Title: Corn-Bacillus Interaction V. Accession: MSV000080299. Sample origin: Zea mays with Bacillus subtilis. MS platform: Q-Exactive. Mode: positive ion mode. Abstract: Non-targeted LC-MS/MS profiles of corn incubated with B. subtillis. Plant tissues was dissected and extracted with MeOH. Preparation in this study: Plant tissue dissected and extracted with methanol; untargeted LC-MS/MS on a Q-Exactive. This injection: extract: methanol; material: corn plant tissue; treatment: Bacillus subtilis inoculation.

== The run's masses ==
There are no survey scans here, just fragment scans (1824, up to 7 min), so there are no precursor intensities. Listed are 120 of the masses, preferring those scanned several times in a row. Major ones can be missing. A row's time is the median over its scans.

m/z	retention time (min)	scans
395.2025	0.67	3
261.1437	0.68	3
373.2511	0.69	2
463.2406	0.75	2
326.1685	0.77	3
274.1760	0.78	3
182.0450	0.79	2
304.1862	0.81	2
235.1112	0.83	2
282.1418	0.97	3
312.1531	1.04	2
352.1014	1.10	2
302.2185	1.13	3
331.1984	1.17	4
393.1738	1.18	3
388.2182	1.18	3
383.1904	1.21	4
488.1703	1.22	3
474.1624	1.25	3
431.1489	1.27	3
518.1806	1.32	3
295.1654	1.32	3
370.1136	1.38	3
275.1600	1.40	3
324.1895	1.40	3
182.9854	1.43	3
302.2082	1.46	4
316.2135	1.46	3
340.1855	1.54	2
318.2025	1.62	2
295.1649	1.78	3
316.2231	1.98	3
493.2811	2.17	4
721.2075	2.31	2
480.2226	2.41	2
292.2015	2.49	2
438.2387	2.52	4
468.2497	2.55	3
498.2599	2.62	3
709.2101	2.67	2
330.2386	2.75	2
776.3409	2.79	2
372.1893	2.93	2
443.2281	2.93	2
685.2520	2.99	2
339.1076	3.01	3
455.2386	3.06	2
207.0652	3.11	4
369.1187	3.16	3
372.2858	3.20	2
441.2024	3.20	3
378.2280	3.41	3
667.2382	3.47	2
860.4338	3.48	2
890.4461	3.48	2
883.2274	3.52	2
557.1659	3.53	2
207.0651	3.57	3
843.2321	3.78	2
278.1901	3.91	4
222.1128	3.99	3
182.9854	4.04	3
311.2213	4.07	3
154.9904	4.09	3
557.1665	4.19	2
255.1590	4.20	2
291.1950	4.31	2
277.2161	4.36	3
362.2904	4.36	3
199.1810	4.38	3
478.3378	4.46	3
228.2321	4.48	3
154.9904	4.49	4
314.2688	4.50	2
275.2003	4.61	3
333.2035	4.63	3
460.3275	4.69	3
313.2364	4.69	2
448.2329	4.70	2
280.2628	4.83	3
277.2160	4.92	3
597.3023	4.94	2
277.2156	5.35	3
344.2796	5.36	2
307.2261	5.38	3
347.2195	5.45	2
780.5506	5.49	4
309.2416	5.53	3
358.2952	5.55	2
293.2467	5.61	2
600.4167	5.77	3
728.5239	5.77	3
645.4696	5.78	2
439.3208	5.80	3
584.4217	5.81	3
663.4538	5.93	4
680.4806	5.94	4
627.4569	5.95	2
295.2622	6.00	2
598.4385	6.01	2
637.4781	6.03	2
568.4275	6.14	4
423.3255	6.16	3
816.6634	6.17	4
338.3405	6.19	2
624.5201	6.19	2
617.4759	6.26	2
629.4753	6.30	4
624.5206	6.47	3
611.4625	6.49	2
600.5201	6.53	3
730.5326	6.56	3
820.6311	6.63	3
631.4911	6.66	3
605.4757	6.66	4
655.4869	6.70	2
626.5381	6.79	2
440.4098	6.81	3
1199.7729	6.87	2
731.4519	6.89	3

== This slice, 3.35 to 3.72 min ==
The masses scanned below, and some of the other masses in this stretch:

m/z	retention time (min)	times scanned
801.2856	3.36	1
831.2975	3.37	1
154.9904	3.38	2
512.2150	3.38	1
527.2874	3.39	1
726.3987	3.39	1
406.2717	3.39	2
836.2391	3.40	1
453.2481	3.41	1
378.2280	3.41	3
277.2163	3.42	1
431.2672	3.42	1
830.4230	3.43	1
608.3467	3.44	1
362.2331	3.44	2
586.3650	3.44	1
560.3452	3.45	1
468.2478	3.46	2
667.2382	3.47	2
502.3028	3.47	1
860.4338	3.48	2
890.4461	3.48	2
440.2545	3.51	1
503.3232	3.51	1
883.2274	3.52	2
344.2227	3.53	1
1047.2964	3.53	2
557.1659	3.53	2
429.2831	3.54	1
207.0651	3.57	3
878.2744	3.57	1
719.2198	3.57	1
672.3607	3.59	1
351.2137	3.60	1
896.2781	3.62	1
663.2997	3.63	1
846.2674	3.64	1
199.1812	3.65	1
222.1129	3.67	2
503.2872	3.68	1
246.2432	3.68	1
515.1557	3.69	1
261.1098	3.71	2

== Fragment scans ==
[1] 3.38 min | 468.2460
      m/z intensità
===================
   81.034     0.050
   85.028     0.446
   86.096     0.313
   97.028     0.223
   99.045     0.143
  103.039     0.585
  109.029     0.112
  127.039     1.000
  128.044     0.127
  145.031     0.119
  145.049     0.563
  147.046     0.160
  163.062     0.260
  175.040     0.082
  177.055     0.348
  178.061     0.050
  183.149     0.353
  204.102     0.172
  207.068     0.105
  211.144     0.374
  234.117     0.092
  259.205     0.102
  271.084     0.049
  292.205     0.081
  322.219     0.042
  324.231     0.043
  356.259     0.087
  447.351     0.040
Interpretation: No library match. No confident formula. By mass alone: 109.029 C6H5O2+, 103.039 C4H7O3+, 99.045 C5H7O2+, 86.096 C5H12N+, 85.028 C4H5O2+, 81.034 C5H5O+. Often a marker: 86.096 (leucine or isoleucine immonium); isomers are possible.

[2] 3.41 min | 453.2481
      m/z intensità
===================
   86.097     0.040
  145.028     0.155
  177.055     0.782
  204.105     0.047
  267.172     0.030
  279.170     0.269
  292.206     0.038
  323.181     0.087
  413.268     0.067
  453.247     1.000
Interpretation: Tentative composition C23H34N4NaO4+. Another ion of the same compound would help confirm this. (p = 0.67).
Peak assignments: 453.247 = C23H34N4NaO4+ precursor | 292.206 = C21H26N+ | 177.055 = C10H9O3+ | 145.028 = C9H5O2+ | 86.097 = C5H12N+

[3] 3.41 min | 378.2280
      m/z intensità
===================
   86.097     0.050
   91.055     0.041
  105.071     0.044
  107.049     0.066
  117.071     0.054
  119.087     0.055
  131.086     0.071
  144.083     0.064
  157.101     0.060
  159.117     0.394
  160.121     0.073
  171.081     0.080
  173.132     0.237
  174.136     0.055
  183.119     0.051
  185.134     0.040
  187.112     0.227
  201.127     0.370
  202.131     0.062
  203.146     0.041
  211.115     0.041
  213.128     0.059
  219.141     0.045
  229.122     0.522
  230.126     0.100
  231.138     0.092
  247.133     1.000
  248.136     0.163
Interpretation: Tentative composition C21H32NO5+. (p = 0.78).
Peak assignments: 247.133 = C15H19O3+ | 231.138 = C15H19O2+ | 229.122 = C15H17O2+ | 213.128 = C15H17O+ | 201.127 = C14H17O+ | 187.112 = C13H15O+ | 173.132 = C13H17+ | 171.081 = C12H11O+ | 159.117 = C12H15+ | 157.101 = C12H13+ | 131.086 = C10H11+ | 107.049 = C7H7O+ | 91.055 = C7H7+

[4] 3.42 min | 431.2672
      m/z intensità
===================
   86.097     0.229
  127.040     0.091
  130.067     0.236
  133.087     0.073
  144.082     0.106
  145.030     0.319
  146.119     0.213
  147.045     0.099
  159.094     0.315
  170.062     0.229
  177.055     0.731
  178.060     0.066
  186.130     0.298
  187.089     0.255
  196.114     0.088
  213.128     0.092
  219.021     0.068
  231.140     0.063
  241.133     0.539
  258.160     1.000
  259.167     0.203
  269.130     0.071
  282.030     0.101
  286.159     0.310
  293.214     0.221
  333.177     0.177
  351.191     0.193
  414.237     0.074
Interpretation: Likely formula C23H34N4O4 ([M+H]+, ion C23H35N4O4+). A better scan would help confirm this. (p = 0.72).
Possible structures for C23H34N4O4 [M+H]+ (probability): COC(=O)C(CC(C)C)NC(=O)C(NC(=O)C(N)Cc1c[nH]c2ccccc12)C(C)C (in silico) (9%) | CCC(C)C(NC(=O)C(NC(=O)C(N)Cc1c[nH]c2ccccc12)C(C)C)C(=O)OC (in silico) (4%) | none of these (87%)
Peak assignments: 414.237 = C23H32N3O4+ | 293.214 = C21H27N+• | 286.159 = C21H20N+ | 269.130 = C16H17N2O2+ | 259.167 = C12H23N2O4+ | 258.160 = C15H20N3O+ | 241.133 = C15H17N2O+ | 213.128 = C15H17O+ | 177.055 = C10H9O3+ | 147.045 = C9H7O2+ | 144.082 = C10H10N+ | 127.040 = C6H7O3+ | 86.097 = C5H12N+

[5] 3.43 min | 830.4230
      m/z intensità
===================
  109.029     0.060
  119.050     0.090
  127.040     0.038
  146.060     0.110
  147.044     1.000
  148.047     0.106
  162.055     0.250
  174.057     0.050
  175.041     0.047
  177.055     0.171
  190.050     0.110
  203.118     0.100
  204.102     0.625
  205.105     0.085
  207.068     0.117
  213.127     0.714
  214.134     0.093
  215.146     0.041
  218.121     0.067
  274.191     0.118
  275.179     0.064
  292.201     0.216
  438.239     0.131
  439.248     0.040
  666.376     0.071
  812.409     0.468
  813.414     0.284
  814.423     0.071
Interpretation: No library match. No confident formula. Neutral losses: H2O to 812.409. By mass alone: 109.029 C6H5O2+.

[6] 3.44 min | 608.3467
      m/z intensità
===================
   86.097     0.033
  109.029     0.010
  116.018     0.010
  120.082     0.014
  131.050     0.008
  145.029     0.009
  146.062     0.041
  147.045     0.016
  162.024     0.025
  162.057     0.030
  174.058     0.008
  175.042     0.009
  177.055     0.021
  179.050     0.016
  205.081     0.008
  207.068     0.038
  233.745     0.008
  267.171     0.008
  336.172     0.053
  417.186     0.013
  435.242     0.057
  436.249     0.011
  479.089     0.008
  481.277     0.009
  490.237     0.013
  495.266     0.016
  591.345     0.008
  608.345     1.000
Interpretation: Tentative composition C28H51N5NaO6S+. Another ion of the same compound would help confirm this. (p = 0.73).
Peak assignments: 608.345 = C28H51N5NaO6S+ precursor | 591.345 = C28H50N5NaO5S+• | 490.237 = C23H37N3NaO5S+ | 177.055 = C10H9O3+ | 174.058 = C7H12NO2S+ | 147.045 = C9H7O2+ | 120.082 = C8H10N+ | 109.029 = C6H5O2+ | 86.097 = C5H12N+

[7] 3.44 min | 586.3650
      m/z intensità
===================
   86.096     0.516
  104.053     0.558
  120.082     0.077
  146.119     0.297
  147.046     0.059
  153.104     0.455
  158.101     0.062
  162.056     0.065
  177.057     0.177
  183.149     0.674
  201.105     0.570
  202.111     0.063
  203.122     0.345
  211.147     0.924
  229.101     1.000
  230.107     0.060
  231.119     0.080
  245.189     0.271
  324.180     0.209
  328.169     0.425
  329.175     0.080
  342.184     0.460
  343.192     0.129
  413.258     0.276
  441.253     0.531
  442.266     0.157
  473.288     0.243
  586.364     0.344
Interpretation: Likely formula C28H51N5O6S ([M+H]+, ion C28H52N5O6S+). A better scan would help confirm this. (p = 0.88).
Peak assignments: 586.364 = C28H52N5O6S+ precursor | 441.253 = C21H37N4O4S+ | 413.258 = C20H37N4O3S+ | 342.184 = C16H28N3O3S+ | 328.169 = C15H26N3O3S+ | 324.180 = C17H26NO5+ | 245.189 = C17H25O+ | 231.119 = C15H19S+ | 211.147 = C16H19+ | 203.122 = C9H19N2OS+ | 201.105 = C9H17N2OS+ | 183.149 = C10H19N2O+ | 120.082 = C8H10N+ | 104.053 = C4H10NS+ | 86.096 = C5H12N+

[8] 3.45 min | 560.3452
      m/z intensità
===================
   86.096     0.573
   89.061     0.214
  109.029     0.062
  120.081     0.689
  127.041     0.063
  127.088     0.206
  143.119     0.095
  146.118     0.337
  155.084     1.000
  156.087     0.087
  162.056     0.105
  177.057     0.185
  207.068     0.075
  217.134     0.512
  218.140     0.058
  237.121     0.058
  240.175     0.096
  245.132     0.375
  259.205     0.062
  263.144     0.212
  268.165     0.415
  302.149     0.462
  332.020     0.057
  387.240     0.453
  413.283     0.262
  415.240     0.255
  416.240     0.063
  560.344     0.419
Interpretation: Likely formula C29H45N5O6 ([M+H]+, ion C29H46N5O6+). (p = 0.70).
Peak assignments: 560.344 = C29H46N5O6+ precursor | 415.240 = C27H31N2O2+ | 413.283 = C28H35N3+• | 387.240 = C21H31N4O3+ | 302.149 = C16H20N3O3+ | 268.165 = C13H22N3O3+ | 263.144 = C19H19O+ | 259.205 = C18H27O+ | 245.132 = C19H17+ | 240.175 = C17H22N+ | 217.134 = C13H17N2O+ | 177.057 = C13H7N+• | 146.118 = C7H16NO2+ | 120.081 = C8H10N+ | 109.029 = C6H5O2+ | 86.096 = C5H12N+

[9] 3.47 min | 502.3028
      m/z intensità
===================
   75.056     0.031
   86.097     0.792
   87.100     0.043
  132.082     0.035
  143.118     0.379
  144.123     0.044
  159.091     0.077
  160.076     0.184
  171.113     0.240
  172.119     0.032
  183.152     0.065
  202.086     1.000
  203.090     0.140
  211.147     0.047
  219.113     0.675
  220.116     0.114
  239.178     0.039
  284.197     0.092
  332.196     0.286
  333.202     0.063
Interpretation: Likely formula C26H39N5O5 ([M+H]+, ion C26H40N5O5+). (p = 0.96).
Peak assignments: 332.196 = C18H26N3O3+ | 284.197 = C14H26N3O3+ | 219.113 = C12H15N2O2+ | 211.147 = C16H19+ | 202.086 = C12H12NO2+ | 171.113 = C8H15N2O2+ | 160.076 = C10H10NO+ | 159.091 = C10H11N2+ | 143.118 = C7H15N2O+ | 86.097 = C5H12N+

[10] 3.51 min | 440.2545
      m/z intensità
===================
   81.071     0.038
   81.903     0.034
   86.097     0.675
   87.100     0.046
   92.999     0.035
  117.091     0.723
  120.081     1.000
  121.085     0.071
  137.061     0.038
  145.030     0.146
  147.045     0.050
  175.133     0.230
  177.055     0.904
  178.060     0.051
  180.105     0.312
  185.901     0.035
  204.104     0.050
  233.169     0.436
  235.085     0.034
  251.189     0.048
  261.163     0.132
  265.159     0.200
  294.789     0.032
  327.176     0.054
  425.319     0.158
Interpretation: Tentative composition C25H34N3O4+. (p = 0.67).
Possible structures for C25H33N3O4 [M+H]+ (probability): COC(=O)C(Cc1ccccc1)NC(=O)C(CC(C)C)NC(=O)C(N)Cc1ccccc1 (16%) | COC(=O)C(Cc1ccccc1)NC(=O)C(Cc1ccccc1)NC(=O)C(N)CC(C)C (in silico) (5%) | CCC(C)C(N)C(=O)NC(Cc1ccccc1)C(=O)NC(Cc1ccccc1)C(=O)OC (in silico) (3%) | none of these (76%)
Peak assignments: 327.176 = C24H23O+ | 265.159 = C19H21O+ | 261.163 = C20H21+ | 177.055 = C10H9O3+ | 175.133 = C9H19O3+ | 120.081 = C8H10N+ | 117.091 = C6H13O2+ | 86.097 = C5H12N+

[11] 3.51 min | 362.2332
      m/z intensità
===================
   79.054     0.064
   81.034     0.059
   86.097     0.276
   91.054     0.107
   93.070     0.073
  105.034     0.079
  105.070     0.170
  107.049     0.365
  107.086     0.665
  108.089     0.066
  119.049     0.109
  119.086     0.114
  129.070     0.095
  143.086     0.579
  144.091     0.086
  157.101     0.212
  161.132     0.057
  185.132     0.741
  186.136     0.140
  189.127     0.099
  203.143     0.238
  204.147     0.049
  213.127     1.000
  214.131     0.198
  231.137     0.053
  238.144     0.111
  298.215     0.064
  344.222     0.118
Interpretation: Composition C21H32NO4+; not identified further. (p = 0.96).
Peak assignments: 344.222 = C21H30NO3+ | 298.215 = C20H28NO+ | 238.144 = C13H20NO3+ | 231.137 = C15H19O2+ | 213.127 = C15H17O+ | 203.143 = C14H19O+ | 189.127 = C13H17O+ | 185.132 = C14H17+ | 161.132 = C12H17+ | 157.101 = C12H13+ | 143.086 = C11H11+ | 129.070 = C10H9+ | 119.086 = C9H11+ | 119.049 = C8H7O+ | 107.086 = C8H11+ | 107.049 = C7H7O+ | 105.070 = C8H9+ | 105.034 = C7H5O+ | 93.070 = C7H9+ | 91.054 = C7H7+ | 86.097 = C5H12N+ | 81.034 = C5H5O+ | 79.054 = C6H7+

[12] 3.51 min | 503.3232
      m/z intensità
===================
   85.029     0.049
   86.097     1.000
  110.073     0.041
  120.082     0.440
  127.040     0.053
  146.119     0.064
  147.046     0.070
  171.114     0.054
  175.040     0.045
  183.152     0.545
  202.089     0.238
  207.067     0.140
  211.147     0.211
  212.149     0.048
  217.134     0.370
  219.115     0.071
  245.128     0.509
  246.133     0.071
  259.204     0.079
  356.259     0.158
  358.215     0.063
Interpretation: Likely formula C27H42N4O5 ([M+H]+, ion C27H43N4O5+). (p = 0.93). Class: Polypeptides.
Peak assignments: 358.215 = C25H28NO+ | 356.259 = C23H34NO2+ | 245.128 = C14H17N2O2+ | 219.115 = C17H15+ | 217.134 = C13H17N2O+ | 211.147 = C16H19+ | 86.097 = C5H12N+ | 85.029 = C4H5O2+

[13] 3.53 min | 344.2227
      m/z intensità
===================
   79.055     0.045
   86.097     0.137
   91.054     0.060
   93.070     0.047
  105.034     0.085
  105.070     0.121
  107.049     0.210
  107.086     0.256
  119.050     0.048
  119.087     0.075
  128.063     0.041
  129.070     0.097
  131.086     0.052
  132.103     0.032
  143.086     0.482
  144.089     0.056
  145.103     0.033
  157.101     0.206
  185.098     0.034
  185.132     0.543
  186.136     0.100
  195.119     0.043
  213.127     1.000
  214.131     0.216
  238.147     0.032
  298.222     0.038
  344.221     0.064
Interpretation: Composition C21H30NO3+; not identified further. (p = 0.93).
Peak assignments: 344.221 = C21H30NO3+ precursor | 213.127 = C15H17O+ | 185.132 = C14H17+ | 157.101 = C12H13+ | 143.086 = C11H11+ | 131.086 = C10H11+ | 129.070 = C10H9+ | 107.086 = C8H11+ | 107.049 = C7H7O+ | 105.070 = C8H9+ | 105.034 = C7H5O+ | 93.070 = C7H9+ | 91.054 = C7H7+ | 86.097 = C5H12N+ | 79.055 = C6H7+

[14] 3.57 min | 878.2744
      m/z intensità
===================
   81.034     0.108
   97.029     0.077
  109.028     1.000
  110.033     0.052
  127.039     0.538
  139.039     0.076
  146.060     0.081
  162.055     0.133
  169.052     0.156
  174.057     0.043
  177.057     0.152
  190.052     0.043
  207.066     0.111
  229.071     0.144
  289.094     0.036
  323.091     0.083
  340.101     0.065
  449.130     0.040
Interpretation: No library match. No confident formula. By mass alone: 97.029 C5H5O2+, 81.034 C5H5O+.

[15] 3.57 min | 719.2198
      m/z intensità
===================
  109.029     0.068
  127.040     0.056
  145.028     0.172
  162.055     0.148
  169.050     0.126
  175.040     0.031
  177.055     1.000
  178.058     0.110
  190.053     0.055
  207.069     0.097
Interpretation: Tentative composition C34H39O17+. (p = 0.70).
Peak assignments: 177.055 = C10H9O3+ | 169.050 = C8H9O4+ | 145.028 = C9H5O2+ | 109.029 = C6H5O2+

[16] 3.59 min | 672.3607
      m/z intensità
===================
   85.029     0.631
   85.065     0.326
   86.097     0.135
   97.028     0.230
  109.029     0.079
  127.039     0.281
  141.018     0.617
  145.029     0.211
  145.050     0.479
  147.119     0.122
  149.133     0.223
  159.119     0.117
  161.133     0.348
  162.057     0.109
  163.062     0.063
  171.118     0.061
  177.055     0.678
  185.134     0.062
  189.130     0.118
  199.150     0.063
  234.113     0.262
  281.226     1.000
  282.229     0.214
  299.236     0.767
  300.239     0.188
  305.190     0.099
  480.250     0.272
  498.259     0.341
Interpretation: Composition C33H54NO13+; not identified further. (p = 0.90). Class: Steroids and steroid derivatives.
Peak assignments: 305.190 = C22H25O+ | 299.236 = C21H31O+ | 281.226 = C21H29+ | 234.113 = C13H16NO3+ | 177.055 = C10H9O3+ | 171.118 = C13H15+ | 161.133 = C12H17+ | 149.133 = C11H17+ | 145.050 = C6H9O4+ | 145.029 = C9H5O2+ | 141.018 = C6H5O4+ | 127.039 = C6H7O3+ | 109.029 = C6H5O2+ | 97.028 = C5H5O2+ | 85.065 = C5H9O+ | 85.029 = C4H5O2+

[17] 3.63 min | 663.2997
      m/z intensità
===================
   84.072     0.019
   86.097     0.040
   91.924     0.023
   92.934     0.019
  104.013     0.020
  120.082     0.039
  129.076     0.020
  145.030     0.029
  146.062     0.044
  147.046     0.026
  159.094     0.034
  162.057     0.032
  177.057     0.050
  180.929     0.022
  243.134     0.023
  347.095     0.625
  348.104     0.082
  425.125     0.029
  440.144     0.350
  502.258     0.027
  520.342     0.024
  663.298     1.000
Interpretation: Likely formula C32H48O13 ([M+Na]+, ion C32H48NaO13+). Another ion of the same compound would help confirm this. (p = 0.73).
Peak assignments: 663.298 = C32H48NaO13+ precursor | 425.125 = C14H26NaO13+

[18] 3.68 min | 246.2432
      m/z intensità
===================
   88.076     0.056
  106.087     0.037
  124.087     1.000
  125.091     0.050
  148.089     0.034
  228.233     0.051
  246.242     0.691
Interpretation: Composition C14H32NO2+; not identified further.

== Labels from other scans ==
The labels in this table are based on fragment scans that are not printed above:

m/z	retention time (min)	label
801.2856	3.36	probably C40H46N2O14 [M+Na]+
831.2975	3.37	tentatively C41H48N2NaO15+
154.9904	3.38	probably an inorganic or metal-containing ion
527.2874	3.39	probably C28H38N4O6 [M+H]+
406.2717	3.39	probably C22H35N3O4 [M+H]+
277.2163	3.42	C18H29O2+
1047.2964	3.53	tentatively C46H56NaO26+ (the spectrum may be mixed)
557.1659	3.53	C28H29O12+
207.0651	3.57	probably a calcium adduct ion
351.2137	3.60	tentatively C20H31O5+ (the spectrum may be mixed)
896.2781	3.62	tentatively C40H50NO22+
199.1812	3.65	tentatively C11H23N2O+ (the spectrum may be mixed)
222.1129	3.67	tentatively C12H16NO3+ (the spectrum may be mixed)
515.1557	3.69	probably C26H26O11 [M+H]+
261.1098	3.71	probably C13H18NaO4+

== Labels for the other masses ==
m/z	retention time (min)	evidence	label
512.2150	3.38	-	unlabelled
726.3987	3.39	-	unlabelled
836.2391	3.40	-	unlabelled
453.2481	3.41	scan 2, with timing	probably [M+Na]+ of the molecule that gives 431.2672 (C23H34N4O4)
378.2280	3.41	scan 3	tentatively C21H32NO5+
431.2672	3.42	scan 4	probably C23H34N4O4 [M+H]+
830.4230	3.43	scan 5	unlabelled
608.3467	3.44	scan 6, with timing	probably [M+Na]+ of the molecule that gives 586.3650 (C28H51N5O6S)
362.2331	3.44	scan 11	C21H32NO4+
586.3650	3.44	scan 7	probably C28H51N5O6S [M+H]+
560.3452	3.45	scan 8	probably C29H45N5O6 [M+H]+
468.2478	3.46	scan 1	unlabelled
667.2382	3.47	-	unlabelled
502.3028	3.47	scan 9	probably C26H39N5O5 [M+H]+
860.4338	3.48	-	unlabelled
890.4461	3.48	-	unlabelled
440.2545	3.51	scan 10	tentatively C25H34N3O4+
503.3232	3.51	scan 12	probably C27H42N4O5 [M+H]+
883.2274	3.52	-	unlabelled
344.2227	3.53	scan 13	C21H30NO3+
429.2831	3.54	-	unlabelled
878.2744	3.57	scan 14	unlabelled
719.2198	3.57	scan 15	tentatively C34H39O17+
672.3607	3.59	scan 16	C33H54NO13+
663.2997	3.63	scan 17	probably C32H48O13 [M+Na]+
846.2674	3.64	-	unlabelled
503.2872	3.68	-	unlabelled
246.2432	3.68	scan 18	probably C14H32NO2+

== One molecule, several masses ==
- At 3.42 min, 2 masses probably come from one molecule, C23H34N4O4: 431.2672 [M+H]+ and 453.2481 [M+Na]+.
- At 3.44 min, 2 masses probably come from one molecule, C28H51N5O6S: 586.3650 [M+H]+ and 608.3467 [M+Na]+.